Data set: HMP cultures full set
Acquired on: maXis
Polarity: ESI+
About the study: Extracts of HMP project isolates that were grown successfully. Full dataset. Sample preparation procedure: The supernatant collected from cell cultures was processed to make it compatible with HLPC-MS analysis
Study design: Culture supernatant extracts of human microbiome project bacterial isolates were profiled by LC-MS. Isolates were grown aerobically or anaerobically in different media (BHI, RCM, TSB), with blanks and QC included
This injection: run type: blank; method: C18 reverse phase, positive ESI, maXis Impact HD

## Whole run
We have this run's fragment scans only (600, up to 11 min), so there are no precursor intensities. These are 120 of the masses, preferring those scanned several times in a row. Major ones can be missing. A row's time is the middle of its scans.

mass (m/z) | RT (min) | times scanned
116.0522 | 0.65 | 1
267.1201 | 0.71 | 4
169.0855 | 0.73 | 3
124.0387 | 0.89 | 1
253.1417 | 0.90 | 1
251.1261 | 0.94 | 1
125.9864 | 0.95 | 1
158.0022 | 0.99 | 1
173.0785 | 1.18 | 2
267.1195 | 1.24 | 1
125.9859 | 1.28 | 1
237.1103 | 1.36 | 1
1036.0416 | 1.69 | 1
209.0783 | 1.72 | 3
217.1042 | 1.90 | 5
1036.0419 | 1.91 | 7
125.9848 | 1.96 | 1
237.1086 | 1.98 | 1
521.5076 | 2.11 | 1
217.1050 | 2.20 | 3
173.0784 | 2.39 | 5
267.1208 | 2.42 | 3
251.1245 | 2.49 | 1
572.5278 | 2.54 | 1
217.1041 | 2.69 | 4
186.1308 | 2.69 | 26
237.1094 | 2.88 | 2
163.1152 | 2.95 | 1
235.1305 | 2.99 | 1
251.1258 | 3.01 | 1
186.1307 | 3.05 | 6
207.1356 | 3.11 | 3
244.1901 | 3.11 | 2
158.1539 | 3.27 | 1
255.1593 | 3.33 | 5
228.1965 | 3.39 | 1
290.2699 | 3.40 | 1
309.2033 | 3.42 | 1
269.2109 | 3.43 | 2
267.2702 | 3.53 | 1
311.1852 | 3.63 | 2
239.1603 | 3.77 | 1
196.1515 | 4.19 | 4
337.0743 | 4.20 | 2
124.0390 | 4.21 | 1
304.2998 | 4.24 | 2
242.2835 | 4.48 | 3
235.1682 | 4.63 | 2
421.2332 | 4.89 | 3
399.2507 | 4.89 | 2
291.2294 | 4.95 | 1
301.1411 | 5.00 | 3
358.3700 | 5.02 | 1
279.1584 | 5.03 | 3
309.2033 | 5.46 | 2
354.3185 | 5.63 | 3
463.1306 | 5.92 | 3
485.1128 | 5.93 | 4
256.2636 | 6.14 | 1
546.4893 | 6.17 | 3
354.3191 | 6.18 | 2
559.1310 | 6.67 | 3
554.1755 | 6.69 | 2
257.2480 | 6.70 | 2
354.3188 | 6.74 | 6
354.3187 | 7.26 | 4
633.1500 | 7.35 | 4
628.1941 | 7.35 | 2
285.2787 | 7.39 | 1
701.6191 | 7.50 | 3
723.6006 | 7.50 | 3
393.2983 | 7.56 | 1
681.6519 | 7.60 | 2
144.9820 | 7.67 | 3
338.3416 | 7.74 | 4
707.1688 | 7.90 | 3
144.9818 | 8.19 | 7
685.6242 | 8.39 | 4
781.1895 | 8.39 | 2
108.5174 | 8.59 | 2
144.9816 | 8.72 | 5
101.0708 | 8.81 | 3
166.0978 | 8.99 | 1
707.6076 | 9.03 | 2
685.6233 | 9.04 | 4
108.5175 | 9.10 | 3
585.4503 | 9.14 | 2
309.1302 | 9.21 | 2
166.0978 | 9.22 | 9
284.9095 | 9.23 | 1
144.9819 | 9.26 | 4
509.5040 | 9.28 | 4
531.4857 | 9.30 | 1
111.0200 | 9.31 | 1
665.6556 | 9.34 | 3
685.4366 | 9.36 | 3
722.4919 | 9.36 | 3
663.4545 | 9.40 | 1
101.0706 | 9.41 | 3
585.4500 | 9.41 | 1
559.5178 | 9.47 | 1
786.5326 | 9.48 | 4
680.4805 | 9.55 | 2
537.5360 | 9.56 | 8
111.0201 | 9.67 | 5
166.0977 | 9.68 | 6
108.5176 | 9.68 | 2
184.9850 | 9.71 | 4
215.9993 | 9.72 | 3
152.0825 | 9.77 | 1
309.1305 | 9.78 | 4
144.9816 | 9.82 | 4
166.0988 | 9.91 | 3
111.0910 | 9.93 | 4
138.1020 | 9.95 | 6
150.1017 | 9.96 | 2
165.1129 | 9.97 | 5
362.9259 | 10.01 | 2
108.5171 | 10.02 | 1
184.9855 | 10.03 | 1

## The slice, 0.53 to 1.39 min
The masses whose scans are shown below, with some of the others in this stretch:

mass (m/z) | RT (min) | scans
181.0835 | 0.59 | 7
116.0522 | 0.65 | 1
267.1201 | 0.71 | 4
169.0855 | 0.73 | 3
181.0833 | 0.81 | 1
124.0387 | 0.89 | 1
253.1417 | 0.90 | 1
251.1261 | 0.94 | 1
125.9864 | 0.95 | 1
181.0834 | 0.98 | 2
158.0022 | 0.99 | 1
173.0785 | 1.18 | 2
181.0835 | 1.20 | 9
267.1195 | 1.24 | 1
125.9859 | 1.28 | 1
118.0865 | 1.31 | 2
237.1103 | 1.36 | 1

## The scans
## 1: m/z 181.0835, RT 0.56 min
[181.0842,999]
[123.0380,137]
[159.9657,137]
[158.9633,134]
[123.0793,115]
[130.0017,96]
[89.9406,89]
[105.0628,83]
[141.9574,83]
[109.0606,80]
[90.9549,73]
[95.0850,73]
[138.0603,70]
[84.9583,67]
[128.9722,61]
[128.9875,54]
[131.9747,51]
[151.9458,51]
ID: Best ion formula, uncertain: C8H14NaO3+. This spectrum alone may not be enough to confirm it.

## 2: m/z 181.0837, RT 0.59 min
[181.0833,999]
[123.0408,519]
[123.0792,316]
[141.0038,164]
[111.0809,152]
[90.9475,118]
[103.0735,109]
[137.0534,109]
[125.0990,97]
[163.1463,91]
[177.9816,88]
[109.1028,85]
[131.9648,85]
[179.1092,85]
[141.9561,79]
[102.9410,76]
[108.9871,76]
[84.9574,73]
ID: Best ion formula, uncertain: C8H14NaO3+.

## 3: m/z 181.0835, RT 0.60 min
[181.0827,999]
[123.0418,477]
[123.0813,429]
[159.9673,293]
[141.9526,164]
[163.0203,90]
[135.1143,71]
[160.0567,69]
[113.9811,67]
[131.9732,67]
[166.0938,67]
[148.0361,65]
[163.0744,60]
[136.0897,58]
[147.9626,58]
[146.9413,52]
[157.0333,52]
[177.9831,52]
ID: Best ion formula, uncertain: C8H14NaO3+.

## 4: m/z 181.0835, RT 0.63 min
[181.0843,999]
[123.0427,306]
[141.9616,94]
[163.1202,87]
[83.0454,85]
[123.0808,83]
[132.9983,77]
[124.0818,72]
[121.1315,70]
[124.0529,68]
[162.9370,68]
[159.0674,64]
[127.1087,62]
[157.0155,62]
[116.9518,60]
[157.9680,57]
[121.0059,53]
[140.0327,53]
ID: No confident formula. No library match.

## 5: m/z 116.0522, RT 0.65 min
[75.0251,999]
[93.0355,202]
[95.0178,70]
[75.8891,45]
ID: The ion is C5H10NS+.

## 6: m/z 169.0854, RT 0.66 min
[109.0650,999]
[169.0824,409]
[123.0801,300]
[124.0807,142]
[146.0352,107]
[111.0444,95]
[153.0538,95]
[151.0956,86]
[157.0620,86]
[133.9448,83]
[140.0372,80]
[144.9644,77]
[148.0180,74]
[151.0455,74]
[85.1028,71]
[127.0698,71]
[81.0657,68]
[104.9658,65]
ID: Fragment formulas: 153.0538 C8H9O3+, 123.0801 C8H11O+, 111.0444 C6H7O2+, 109.0650 C7H9O+. C9H13O3+; most likely C9H12O3 as [M+H]+. No structure assigned.

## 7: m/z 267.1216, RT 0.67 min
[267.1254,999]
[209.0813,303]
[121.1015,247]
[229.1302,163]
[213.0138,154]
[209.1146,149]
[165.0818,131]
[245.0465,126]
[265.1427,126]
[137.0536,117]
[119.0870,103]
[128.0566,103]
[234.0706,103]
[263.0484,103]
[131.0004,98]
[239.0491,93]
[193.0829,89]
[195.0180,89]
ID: By mass alone: 121.1015 C9H13+. No confident formula. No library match.

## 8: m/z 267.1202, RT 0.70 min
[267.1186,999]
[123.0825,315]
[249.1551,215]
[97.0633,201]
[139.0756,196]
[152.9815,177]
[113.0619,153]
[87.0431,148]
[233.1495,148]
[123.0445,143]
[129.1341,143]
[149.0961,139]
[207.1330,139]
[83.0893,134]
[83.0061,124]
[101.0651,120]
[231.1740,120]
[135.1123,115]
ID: By mass alone: 87.0431 C4H7O2+. No confident formula. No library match.

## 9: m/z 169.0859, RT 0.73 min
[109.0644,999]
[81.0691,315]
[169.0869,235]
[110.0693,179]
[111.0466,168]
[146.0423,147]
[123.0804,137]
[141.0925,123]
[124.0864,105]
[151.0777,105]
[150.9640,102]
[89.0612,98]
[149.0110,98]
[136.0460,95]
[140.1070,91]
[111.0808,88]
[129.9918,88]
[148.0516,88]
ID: Mass differences fit CH2O2 to 123.0804, C2H4O2 to 109.0644. C9H13O3+; most likely C9H12O3 as [M+H]+. No structure assigned.

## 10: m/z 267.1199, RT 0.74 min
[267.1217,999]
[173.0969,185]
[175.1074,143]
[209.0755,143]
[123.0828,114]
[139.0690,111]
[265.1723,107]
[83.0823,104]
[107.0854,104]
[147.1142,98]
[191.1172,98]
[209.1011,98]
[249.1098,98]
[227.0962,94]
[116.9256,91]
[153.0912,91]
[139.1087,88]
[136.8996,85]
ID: Mass differences fit H2O to 249.1098. Best ion formula, uncertain: C12H20NaO5+.

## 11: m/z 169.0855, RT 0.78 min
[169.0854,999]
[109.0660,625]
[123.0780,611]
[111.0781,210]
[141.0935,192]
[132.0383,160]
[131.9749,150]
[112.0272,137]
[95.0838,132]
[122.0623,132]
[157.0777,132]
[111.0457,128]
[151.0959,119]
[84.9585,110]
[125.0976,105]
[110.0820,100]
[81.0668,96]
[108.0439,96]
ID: Mass differences fit C2H2O3 to 95.0838. C9H13O3+; most likely C9H12O3 as [M+H]+. No structure assigned.

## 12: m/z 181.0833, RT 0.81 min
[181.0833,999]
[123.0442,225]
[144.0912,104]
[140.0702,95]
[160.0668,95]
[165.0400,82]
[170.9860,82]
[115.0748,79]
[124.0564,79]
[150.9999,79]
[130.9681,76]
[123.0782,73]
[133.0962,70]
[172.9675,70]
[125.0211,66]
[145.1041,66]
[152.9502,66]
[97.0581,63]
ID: Mass differences fit C4H8 to 125.0211. Best ion formula, uncertain: C8H14NaO3+.

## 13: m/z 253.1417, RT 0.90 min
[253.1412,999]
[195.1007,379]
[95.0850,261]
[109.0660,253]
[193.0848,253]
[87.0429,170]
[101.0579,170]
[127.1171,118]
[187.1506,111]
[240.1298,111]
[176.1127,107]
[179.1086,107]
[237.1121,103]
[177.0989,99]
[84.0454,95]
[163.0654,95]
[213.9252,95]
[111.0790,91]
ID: By mass alone: 95.0850 C7H11+, 87.0429 C4H7O2+. No confident formula. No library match.

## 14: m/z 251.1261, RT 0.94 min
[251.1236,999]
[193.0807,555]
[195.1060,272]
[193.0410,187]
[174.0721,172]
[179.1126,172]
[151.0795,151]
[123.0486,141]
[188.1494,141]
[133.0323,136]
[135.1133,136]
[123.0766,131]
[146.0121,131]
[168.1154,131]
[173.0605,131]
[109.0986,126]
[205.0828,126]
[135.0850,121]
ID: Mass differences fit C2H6O to 205.0828. Best ion formula, uncertain: C12H20NaO4+. This spectrum alone may not be enough to confirm it. Some main peaks are unassigned, so the spectrum may be mixed.

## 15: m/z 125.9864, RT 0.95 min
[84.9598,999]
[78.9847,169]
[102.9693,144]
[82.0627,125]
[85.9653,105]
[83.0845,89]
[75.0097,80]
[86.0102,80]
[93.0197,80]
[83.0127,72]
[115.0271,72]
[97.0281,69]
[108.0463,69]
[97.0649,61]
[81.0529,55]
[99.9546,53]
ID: No confident formula. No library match.

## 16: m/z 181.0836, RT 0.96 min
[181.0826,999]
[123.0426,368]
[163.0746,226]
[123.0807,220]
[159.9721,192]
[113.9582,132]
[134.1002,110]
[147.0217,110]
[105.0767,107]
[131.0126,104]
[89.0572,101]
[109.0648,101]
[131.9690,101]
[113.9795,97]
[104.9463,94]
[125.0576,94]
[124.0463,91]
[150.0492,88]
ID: Best ion formula, uncertain: C8H14NaO3+. This scan alone may not settle the call.

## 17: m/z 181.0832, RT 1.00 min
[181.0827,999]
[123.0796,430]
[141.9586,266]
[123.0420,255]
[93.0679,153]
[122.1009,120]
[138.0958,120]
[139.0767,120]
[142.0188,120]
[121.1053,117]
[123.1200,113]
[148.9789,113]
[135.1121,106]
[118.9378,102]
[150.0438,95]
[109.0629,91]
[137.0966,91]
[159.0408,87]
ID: Best ion formula, uncertain: C8H14NaO3+.

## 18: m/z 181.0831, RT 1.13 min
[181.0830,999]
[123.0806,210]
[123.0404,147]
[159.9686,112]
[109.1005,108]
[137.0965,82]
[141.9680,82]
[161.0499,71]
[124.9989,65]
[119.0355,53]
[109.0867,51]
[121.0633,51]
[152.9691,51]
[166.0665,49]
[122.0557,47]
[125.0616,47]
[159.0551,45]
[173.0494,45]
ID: C8H14NaO3+; most likely C8H14O3 as [M+Na]+. No structure assigned.

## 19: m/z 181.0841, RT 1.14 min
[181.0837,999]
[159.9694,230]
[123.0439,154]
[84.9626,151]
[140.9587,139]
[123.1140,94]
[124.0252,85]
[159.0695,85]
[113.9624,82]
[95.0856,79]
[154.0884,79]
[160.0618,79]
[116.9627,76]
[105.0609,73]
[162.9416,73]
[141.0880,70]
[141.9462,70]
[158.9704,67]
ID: Best ion formula, uncertain: C8H14NaO3+. This scan alone may not settle the call.

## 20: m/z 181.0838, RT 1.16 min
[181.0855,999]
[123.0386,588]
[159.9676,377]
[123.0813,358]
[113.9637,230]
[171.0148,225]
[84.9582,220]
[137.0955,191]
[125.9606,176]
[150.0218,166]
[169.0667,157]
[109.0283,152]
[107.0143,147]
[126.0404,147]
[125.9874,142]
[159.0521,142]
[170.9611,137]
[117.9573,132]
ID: No confident formula. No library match.

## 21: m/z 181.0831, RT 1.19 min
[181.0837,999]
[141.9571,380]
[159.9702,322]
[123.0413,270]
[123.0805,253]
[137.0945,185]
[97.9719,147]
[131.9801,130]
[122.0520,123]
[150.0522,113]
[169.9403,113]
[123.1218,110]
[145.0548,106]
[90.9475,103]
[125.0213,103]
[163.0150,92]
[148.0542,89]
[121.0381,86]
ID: Mass differences fit C4H8 to 125.0213. Best ion formula, uncertain: C8H14NaO3+. This scan alone may not settle the call.

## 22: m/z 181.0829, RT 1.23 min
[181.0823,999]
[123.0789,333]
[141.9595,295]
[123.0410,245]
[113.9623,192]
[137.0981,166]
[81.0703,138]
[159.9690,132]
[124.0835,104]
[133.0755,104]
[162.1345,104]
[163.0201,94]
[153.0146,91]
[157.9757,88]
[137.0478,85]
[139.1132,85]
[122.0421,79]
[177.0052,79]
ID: Best ion formula, uncertain: C8H14NaO3+. This scan alone may not settle the call.

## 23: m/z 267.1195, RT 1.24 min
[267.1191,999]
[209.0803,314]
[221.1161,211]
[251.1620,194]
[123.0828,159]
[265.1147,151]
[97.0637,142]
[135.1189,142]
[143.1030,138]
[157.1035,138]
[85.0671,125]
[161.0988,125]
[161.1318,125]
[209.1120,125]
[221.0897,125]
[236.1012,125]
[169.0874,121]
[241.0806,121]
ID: No confident formula. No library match.

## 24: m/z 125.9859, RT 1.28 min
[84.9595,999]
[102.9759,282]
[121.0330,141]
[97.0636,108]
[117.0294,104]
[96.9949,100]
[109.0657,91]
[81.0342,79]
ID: No confident formula. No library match.

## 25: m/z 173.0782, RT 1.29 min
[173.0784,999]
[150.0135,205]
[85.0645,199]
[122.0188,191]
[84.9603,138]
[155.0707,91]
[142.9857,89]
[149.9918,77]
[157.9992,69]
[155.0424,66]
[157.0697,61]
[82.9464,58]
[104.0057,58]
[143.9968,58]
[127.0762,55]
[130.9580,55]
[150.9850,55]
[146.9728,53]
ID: Best ion formula, uncertain: C6H14NaO4+. This spectrum alone may not be enough to confirm it.

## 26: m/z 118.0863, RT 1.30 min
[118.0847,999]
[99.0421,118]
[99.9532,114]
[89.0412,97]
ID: The ion is C5H12NO2+.

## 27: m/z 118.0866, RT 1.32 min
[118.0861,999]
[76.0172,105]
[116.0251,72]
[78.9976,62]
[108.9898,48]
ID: Best ion formula, uncertain: C5H12NO2+.

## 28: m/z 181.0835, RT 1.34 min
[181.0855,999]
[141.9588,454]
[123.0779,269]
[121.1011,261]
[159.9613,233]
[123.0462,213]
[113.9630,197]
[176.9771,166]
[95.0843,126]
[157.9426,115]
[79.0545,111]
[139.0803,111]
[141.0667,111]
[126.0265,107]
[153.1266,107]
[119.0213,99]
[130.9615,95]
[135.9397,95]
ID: No confident formula. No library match.

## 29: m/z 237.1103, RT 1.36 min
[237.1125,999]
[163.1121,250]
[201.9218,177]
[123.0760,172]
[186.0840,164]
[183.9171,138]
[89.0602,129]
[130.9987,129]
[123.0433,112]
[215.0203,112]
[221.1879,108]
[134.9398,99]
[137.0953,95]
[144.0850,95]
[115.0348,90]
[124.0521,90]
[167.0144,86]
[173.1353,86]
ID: By mass alone: 89.0602 C4H9O2+. Possible markers: 89.0602 (polyethylene glycol unit). No confident formula. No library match.

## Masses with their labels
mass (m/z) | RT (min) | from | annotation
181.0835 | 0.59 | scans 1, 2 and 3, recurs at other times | tentatively C8H14NaO3+ (perhaps background, or a peak's tail)
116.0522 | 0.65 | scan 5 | C5H10NS+
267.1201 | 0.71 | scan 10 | tentatively C12H20NaO5+
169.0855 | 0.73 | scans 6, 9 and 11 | probably C9H12O3 [M+H]+
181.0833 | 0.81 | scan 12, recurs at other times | tentatively C8H14NaO3+ (perhaps background, or a peak's tail)
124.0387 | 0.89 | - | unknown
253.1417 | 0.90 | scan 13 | unknown
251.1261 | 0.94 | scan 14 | tentatively C12H20NaO4+ (the spectrum may be mixed)
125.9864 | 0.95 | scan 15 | unknown
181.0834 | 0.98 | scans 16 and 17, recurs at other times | tentatively C8H14NaO3+ (perhaps background, or a peak's tail)
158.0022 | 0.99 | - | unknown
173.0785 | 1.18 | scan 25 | tentatively C6H14NaO4+
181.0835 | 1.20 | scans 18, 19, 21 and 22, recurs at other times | probably C8H14O3 [M+Na]+ (perhaps background, or a peak's tail)
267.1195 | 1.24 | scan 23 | unknown
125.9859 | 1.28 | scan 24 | unknown
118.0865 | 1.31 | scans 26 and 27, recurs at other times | probably C5H12NO2+ (perhaps background, or a peak's tail)
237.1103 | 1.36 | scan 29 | unknown